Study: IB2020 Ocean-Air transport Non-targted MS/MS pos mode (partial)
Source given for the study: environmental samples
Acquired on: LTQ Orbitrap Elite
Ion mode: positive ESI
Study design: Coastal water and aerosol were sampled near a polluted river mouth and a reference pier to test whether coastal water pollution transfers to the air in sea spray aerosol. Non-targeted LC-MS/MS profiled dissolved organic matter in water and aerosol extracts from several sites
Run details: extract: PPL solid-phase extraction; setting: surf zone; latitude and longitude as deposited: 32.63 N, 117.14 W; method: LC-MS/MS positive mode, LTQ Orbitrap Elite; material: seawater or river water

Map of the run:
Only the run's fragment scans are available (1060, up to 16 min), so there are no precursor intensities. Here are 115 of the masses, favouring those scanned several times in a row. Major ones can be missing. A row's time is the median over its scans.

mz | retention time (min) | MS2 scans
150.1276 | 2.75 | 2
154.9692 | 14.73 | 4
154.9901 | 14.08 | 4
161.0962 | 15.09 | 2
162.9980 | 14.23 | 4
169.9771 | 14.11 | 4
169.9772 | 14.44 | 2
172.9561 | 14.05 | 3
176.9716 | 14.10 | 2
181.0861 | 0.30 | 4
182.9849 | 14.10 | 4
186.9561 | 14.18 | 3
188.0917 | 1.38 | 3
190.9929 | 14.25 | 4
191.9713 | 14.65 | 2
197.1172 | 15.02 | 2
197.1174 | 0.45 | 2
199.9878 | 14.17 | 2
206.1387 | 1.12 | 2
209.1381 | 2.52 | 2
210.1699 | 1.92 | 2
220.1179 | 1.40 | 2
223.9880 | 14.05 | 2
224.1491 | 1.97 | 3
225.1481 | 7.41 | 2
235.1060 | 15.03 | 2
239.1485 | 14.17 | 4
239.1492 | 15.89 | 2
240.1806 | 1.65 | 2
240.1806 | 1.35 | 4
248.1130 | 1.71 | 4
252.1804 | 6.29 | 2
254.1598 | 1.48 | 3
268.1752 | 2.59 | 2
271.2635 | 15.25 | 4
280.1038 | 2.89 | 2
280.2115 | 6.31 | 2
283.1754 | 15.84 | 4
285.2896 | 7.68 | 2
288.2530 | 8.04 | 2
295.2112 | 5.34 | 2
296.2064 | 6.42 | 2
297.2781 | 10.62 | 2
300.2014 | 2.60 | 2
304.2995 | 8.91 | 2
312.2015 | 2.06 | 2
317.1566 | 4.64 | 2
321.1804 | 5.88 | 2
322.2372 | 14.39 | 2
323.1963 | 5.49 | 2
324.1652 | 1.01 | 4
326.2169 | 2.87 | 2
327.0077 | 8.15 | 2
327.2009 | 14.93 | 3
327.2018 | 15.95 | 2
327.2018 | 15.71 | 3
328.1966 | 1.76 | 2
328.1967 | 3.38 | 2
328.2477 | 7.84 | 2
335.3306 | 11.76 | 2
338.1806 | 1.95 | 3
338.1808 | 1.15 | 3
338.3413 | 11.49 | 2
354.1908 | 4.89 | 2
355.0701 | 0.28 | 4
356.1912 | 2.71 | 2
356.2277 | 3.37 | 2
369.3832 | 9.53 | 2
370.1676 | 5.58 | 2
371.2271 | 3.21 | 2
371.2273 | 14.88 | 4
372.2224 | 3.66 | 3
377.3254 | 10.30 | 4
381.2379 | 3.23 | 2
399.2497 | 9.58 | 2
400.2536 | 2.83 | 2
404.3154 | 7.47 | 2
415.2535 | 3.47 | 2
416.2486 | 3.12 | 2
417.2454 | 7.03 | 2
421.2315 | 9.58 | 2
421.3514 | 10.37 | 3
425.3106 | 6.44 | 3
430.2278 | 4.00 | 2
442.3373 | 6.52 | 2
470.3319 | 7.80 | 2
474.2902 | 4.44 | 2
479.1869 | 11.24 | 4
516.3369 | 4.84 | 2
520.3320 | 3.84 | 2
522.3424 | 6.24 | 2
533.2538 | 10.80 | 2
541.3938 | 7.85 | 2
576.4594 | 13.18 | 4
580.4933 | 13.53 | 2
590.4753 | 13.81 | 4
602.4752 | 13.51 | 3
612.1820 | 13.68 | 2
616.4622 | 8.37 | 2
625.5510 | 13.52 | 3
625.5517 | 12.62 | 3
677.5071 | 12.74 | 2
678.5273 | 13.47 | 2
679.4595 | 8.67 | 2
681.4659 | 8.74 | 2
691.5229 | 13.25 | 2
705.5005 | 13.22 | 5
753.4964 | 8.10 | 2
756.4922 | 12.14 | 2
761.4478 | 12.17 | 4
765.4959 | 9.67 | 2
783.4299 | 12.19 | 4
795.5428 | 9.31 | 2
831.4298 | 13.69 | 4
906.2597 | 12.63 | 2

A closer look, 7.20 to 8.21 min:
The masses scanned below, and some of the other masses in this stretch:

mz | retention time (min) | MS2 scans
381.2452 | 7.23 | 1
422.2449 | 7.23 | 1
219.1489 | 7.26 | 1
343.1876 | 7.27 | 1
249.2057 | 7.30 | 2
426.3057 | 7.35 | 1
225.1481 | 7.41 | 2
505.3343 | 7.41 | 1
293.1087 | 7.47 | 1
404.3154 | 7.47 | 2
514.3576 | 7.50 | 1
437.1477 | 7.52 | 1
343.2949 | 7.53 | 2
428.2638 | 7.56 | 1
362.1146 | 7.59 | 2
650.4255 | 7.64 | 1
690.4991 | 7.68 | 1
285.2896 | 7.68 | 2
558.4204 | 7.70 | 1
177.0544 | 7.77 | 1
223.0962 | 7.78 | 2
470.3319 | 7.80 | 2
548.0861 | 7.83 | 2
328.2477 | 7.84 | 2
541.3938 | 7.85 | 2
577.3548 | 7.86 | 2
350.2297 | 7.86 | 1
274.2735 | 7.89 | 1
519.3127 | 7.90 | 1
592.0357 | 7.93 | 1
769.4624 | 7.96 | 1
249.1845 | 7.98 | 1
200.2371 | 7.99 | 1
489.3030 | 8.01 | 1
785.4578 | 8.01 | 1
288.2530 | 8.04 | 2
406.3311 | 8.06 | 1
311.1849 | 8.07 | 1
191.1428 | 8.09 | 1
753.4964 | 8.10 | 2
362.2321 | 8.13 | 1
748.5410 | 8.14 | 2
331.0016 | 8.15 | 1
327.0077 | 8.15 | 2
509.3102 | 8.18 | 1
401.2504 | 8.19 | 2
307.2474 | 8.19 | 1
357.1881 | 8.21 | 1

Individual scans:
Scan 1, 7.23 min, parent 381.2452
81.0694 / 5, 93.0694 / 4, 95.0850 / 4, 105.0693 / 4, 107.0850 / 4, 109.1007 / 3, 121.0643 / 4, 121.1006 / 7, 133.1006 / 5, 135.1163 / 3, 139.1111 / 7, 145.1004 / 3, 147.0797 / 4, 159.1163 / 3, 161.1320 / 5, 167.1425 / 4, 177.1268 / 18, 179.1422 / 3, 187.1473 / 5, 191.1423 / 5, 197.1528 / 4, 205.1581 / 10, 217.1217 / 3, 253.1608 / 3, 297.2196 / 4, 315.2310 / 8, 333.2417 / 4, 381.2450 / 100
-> Losses from the precursor: CH4S to 333.2417. Formula candidates: C22H37O3S+, score 0.57. If C22H37O3S+: fragments: 333.2417 C21H33O3+, 315.2310 C21H31O2+, 297.2196 C21H29O+, 253.1608 C15H25OS+, 217.1217 C14H17O2+, 205.1581 C14H21O+, 197.1528 C12H21O2+, 191.1423 C13H19O+, 187.1473 C14H19+, 179.1422 C12H19O+, 177.1268 C12H17O+, 167.1425 C11H19O+, 161.1320 C12H17+, 159.1163 C12H15+, 147.0797 C10H11O+, 145.1004 C11H13+, 139.1111 C9H15O+, 135.1163 C10H15+, 133.1006 C10H13+, 121.1006 C9H13+, 121.0643 C8H9O+, 109.1007 C8H13+, 107.0850 C8H11+, 105.0693 C8H9+, 95.0850 C7H11+, 93.0694 C7H9+, 81.0694 C6H9+. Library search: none.

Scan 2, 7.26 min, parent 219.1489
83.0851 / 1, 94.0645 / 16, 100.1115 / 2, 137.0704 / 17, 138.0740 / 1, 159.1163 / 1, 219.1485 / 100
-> [M+H]+ of C13H18N2O, probably 1-cyclohexyl-3-phenylurea, O=C(Nc1ccccc1)NC1CCCCC1. Estimated probability 0.76.
Fragment ions: 219.1485 = C13H19N2O+ precursor; 159.1163 = C12H15+ (loss of CH4N2O); 137.0704 = C7H9N2O+ (loss of C6H10); 100.1115 = C6H14N+; 94.0645 = C6H8N+; 83.0851 = C6H11+
Chance of each structure for C13H18N2O [M+H]+: 1-cyclohexyl-3-phenylurea, O=C(Nc1ccccc1)NC1CCCCC1: 0.76; something else: 0.24

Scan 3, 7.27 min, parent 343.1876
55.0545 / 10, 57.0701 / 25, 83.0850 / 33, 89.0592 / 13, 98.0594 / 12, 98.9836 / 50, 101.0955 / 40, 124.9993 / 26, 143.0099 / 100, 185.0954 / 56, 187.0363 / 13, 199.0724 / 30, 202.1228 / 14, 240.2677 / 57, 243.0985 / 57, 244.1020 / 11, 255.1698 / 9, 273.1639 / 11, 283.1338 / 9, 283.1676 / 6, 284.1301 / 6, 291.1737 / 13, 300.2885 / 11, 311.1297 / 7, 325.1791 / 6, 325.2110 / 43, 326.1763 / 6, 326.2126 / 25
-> [M+H]+ of C14H31O7P; a weak lead is bis(2-butoxyethyl) 2-hydroxyethyl phosphate, CCCCOCCOP(=O)(OCCO)OCCOCCCC or something close to it. Estimated probability 0.52.
Fragment ions: 243.0985 = C8H20O6P+; 199.0724 = C6H16O5P+; 187.0363 = C4H12O6P+; 185.0954 = C13H13O+; 143.0099 = C2H8O5P+; 124.9993 = C2H6O4P+; 101.0955 = C6H13O+; 98.9836 = H4O4P+; 89.0592 = C4H9O2+; 83.0850 = C6H11+; 57.0701 = C4H9+; 55.0545 = C4H7+
Chance of each structure for C14H31O7P [M+H]+: bis(2-butoxyethyl) 2-hydroxyethyl phosphate, CCCCOCCOP(=O)(OCCO)OCCOCCCC: 0.39; CCCCOCCOCCOP(=O)(O)OCCOCCCC (in silico): 0.04; something else: 0.57

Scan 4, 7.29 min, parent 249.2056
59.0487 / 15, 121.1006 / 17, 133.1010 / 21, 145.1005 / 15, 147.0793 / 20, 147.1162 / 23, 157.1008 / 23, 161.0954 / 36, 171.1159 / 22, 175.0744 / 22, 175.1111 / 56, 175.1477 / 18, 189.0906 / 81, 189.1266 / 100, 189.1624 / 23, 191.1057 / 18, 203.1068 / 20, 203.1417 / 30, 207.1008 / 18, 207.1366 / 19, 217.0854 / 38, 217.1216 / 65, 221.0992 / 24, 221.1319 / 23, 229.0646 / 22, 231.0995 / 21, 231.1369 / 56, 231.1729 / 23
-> Tentative composition C13H29O4+. This spectrum alone may not be enough to confirm it.

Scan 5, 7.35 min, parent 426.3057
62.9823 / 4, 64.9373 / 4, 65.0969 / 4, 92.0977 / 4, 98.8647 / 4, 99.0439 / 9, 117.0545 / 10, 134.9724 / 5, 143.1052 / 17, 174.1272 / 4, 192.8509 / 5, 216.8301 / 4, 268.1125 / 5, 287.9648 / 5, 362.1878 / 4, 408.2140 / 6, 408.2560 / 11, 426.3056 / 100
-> Composition C20H44NO8+; not identified further. A better scan would help confirm this.

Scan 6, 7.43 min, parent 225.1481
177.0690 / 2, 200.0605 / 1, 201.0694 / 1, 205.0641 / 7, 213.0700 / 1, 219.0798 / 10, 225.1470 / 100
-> Composition C13H21O3+; not identified further. A better scan would help confirm this.

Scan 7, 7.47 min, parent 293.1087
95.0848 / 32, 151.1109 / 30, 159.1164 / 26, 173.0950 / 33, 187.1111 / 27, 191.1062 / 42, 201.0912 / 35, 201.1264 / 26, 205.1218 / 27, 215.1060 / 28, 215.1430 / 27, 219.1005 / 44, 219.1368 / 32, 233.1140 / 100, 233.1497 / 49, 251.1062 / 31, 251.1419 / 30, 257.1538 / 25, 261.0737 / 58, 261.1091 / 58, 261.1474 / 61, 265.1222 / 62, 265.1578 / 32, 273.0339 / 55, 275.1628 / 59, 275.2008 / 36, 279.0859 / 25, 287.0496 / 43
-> Small ions: 95.0848 C7H11+. No formula scored well. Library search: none.

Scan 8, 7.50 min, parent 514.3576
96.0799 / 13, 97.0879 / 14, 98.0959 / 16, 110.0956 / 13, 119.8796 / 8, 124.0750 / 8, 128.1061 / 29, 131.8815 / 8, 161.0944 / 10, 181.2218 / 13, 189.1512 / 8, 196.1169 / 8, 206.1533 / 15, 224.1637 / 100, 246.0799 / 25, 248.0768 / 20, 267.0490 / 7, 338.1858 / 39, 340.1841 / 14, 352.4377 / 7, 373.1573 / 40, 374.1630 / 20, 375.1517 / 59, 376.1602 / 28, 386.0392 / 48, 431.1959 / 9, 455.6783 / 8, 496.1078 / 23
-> Composition C24H52NO10+; not identified further. A better scan would help confirm this.

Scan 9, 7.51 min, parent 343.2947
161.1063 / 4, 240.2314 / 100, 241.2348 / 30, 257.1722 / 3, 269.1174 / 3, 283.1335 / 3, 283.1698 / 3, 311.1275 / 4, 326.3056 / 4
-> Composition C19H39N2O3+; not identified further. Estimated probability 1.00.
Fragment ions: 240.2314 = C15H30NO+

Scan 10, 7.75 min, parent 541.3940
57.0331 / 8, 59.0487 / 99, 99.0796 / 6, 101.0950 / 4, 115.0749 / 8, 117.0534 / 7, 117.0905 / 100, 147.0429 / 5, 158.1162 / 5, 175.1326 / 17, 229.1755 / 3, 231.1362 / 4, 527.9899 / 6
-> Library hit: PPG (9); C27H56O10; [M+H]+; CC(O)COC(C)COC(C)COC(C)COC(C)COC(C)COC(C)COC(C)COC(C)CO.
Fragment ions: 175.1326 = C9H19O3+; 117.0905 = C6H13O2+; 115.0749 = C6H11O2+; 101.0950 = C6H13O+; 99.0796 = C6H11O+; 59.0487 = C3H7O+; 57.0331 = C3H5O+

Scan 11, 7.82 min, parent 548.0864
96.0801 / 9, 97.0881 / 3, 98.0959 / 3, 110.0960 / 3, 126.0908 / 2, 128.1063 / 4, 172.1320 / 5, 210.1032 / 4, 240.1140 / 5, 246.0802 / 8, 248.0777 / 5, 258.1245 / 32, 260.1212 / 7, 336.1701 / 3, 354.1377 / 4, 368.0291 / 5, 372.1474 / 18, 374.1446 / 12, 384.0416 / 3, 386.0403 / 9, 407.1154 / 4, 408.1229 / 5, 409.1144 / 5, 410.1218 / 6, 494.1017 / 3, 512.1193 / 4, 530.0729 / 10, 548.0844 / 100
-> Losses from the precursor: H2O to 530.0729. Small ions: 128.1063 C7H14NO+, 126.0908 C7H12NO+, 110.0960 C7H12N+, 98.0959 C6H12N+, 96.0801 C6H10N+. No formula scored well. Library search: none.

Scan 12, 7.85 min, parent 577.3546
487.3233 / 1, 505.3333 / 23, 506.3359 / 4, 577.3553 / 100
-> [M+Na]+ of C27H54O11; best candidate, uncertain: CCCCCCCCOCCOCCOCCOCCOCCOCCOCCOCCOCCC(=O)O. Estimated probability 0.51.
Chance of each structure for C27H54O11 [M+Na]+: CCCCCCCCOCCOCCOCCOCCOCCOCCOCCOCCOCCC(=O)O: 0.51; something else: 0.49

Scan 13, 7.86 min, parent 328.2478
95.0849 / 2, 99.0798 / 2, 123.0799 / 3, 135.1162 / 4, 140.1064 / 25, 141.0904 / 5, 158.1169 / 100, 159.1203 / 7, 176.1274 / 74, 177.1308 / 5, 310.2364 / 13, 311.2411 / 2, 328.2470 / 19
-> Level 2: C18H33NO4 | [M+H]+ | CC(C)CC1NC(=O)CCCCCCCC(C)OC(=O)CC1O.
Fragment ions: 328.2470 = C18H34NO4+ precursor; 310.2364 = C18H32NO3+ (loss of H2O); 176.1274 = C8H18NO3+; 158.1169 = C8H16NO2+; 140.1064 = C8H14NO+; 135.1162 = C10H15+; 123.0799 = C8H11O+

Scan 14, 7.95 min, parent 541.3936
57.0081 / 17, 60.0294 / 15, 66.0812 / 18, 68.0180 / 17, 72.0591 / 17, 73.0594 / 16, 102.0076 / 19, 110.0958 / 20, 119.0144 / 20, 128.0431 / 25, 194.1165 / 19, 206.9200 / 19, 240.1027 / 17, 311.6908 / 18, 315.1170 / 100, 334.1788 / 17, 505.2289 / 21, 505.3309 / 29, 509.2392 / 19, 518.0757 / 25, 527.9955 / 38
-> Composition C27H57O10+; not identified further. A better scan would help confirm this.

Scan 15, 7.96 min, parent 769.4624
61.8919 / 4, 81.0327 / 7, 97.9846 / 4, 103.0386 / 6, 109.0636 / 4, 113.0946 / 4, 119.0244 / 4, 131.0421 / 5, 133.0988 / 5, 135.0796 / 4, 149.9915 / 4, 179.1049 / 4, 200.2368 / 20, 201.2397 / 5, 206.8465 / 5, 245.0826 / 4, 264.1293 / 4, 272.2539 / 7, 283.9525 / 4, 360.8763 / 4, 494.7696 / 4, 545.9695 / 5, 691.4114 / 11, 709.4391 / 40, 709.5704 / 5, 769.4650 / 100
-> Losses from the precursor: C2H4O2 to 709.4391, C6H6 to 691.4114. Small ions: 135.0796 C9H11O+, 103.0386 C4H7O3+. No formula scored well. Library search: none.

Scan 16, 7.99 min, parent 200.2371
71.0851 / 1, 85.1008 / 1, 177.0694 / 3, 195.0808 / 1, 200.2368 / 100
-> Tentative composition C13H30N+.

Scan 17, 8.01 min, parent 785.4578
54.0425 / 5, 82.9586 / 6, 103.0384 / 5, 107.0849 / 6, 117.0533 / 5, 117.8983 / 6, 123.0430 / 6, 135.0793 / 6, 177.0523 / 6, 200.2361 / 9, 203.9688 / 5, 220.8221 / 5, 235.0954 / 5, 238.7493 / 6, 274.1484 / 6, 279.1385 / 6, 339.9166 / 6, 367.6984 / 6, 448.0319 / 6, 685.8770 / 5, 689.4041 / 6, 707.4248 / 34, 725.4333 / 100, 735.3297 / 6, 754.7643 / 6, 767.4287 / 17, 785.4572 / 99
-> Losses from the precursor: C2H4O2 to 725.4333. Small ions: 107.0849 C8H11+. No formula scored well. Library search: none.

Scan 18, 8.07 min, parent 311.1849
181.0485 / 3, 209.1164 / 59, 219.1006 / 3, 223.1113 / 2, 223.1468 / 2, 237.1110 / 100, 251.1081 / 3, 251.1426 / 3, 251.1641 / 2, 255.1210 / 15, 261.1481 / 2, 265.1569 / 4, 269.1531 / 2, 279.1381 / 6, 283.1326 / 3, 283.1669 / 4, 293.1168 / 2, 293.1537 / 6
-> C17H27O5+; most likely C17H26O5 as [M+H]+. No structure assigned. Estimated probability 0.80.
Fragment ions: 255.1210 = C13H19O5+ (loss of C4H8); 237.1110 = C13H17O4+ (loss of C4H10O); 209.1164 = C12H17O3+

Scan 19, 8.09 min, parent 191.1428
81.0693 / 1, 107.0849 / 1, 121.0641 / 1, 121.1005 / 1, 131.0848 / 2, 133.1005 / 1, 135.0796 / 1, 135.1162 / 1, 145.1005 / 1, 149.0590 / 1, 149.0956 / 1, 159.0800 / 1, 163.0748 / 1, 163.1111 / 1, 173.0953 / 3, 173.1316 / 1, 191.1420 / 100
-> Composition C13H19O+; not identified further. Estimated probability 0.99.
Fragment ions: 191.1420 = C13H19O+ precursor; 173.1316 = C13H17+ (loss of H2O); 163.1111 = C11H15O+ (loss of C2H4); 149.0956 = C10H13O+ (loss of C3H6); 145.1005 = C11H13+ (loss of C2H6O); 135.1162 = C10H15+ (loss of C3H4O); 135.0796 = C9H11O+ (loss of C4H8); 133.1005 = C10H13+ (loss of C3H6O); 131.0848 = C10H11+ (loss of C3H8O); 121.1005 = C9H13+ (loss of C4H6O); 121.0641 = C8H9O+ (loss of C5H10); 107.0849 = C8H11+ (loss of C5H8O); 81.0693 = C6H9+

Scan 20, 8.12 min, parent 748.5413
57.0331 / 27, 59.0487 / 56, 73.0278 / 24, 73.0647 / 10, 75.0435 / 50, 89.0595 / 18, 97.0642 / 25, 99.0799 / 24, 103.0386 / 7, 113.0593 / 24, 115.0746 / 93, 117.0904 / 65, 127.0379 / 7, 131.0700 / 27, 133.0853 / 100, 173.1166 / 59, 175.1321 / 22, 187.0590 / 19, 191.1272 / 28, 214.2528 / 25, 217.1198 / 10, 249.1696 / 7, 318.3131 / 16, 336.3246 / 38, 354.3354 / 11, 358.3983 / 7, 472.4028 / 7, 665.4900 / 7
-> Tentative composition C36H78NO14+. Estimated probability 0.83.
Fragment ions: 354.3354 = C22H44NO2+; 336.3246 = C22H42NO+; 318.3131 = C22H40N+; 214.2528 = C14H32N+; 191.1272 = C9H19O4+; 187.0590 = C8H11O5+; 175.1321 = C9H19O3+; 173.1166 = C9H17O3+; 133.0853 = C6H13O3+; 131.0700 = C6H11O3+; 127.0379 = C6H7O3+; 117.0904 = C6H13O2+; 115.0746 = C6H11O2+; 113.0593 = C6H9O2+; 103.0386 = C4H7O3+; 99.0799 = C6H11O+; 97.0642 = C6H9O+; 89.0595 = C4H9O2+; 75.0435 = C3H7O2+; 73.0647 = C4H9O+; 73.0278 = C3H5O2+; 59.0487 = C3H7O+; 57.0331 = C3H5O+

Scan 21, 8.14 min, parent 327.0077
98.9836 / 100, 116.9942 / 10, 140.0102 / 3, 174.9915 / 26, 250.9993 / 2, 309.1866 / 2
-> Tentative composition C9H19Cl3O4P+. Estimated probability 0.88.

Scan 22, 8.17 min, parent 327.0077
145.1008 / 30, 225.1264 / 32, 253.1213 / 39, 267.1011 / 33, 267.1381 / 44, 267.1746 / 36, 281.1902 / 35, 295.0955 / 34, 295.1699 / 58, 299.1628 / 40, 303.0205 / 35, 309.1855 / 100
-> Composition C9H19Cl3O4P+; not identified further. A better scan would help confirm this.

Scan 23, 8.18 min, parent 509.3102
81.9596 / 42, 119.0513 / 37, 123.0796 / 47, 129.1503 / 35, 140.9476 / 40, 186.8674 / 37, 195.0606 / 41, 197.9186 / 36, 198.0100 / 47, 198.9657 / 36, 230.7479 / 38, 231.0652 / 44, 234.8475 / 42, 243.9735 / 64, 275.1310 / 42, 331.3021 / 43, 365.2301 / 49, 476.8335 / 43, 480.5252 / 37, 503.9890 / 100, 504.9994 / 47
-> Tentative composition C28H45O8+. A better scan would help confirm this.

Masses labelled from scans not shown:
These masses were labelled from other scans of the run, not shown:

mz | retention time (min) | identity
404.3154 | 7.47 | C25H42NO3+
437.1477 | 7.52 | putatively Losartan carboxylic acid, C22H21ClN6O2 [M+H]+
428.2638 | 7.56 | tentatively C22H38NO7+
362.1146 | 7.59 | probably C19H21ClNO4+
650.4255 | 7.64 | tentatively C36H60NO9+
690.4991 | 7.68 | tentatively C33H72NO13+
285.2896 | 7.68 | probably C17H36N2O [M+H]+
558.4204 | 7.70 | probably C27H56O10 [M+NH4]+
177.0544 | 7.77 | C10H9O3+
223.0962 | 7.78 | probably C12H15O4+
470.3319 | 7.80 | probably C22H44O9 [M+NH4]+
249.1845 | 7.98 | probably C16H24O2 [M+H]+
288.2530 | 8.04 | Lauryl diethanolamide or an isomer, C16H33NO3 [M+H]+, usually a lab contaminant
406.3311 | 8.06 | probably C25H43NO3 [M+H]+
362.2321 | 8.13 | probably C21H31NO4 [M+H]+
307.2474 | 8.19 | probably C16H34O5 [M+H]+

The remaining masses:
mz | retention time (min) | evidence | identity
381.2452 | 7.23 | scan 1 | unknown
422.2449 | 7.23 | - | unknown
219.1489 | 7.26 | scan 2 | likely 1-cyclohexyl-3-phenylurea, C13H18N2O [M+H]+
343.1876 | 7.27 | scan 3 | tentatively bis(2-butoxyethyl) 2-hydroxyethyl phosphate or an isomer, C14H31O7P [M+H]+, usually a lab contaminant
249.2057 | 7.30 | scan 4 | tentatively C13H29O4+
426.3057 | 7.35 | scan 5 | probably C20H44NO8+
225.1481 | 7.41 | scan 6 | probably C13H21O3+
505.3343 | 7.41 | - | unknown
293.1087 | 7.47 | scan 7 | unknown
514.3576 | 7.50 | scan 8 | probably C24H52NO10+
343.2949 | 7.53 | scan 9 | C19H39N2O3+
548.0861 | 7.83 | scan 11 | unknown
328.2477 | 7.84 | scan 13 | putatively CC(C)CC1NC(=O)CCCCCCCC(C)OC(=O)CC1O, C18H33NO4 [M+H]+
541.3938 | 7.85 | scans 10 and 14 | putatively PPG (9), C27H56O10 [M+H]+, usually a lab contaminant
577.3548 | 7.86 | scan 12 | tentatively CCCCCCCCOCCOCCOCCOCCOCCOCCOCCOCCOCCC(=O)O, C27H54O11 [M+Na]+, usually a lab contaminant
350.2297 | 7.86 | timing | probably [M+Na]+ of the molecule that gives 328.2477 (putatively CC(C)CC1NC(=O)CCCCCCCC(C)OC(=O)CC1O)
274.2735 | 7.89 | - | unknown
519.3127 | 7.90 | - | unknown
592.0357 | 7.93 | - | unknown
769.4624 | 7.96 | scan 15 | unknown
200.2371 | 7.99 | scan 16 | tentatively C13H30N+
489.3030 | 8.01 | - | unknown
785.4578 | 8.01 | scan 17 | unknown
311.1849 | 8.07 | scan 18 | probably C17H26O5 [M+H]+
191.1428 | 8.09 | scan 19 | C13H19O+
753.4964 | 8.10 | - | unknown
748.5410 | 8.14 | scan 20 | tentatively C36H78NO14+
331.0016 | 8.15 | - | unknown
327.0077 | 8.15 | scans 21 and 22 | tentatively C9H19Cl3O4P+
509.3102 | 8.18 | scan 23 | tentatively C28H45O8+
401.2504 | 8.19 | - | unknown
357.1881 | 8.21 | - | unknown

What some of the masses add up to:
- At 7.84 min, 2 masses probably come from one molecule, putatively CC(C)CC1NC(=O)CCCCCCCC(C)OC(=O)CC1O (C18H33NO4): 328.2477 [M+H]+ and 350.2297 [M+Na]+.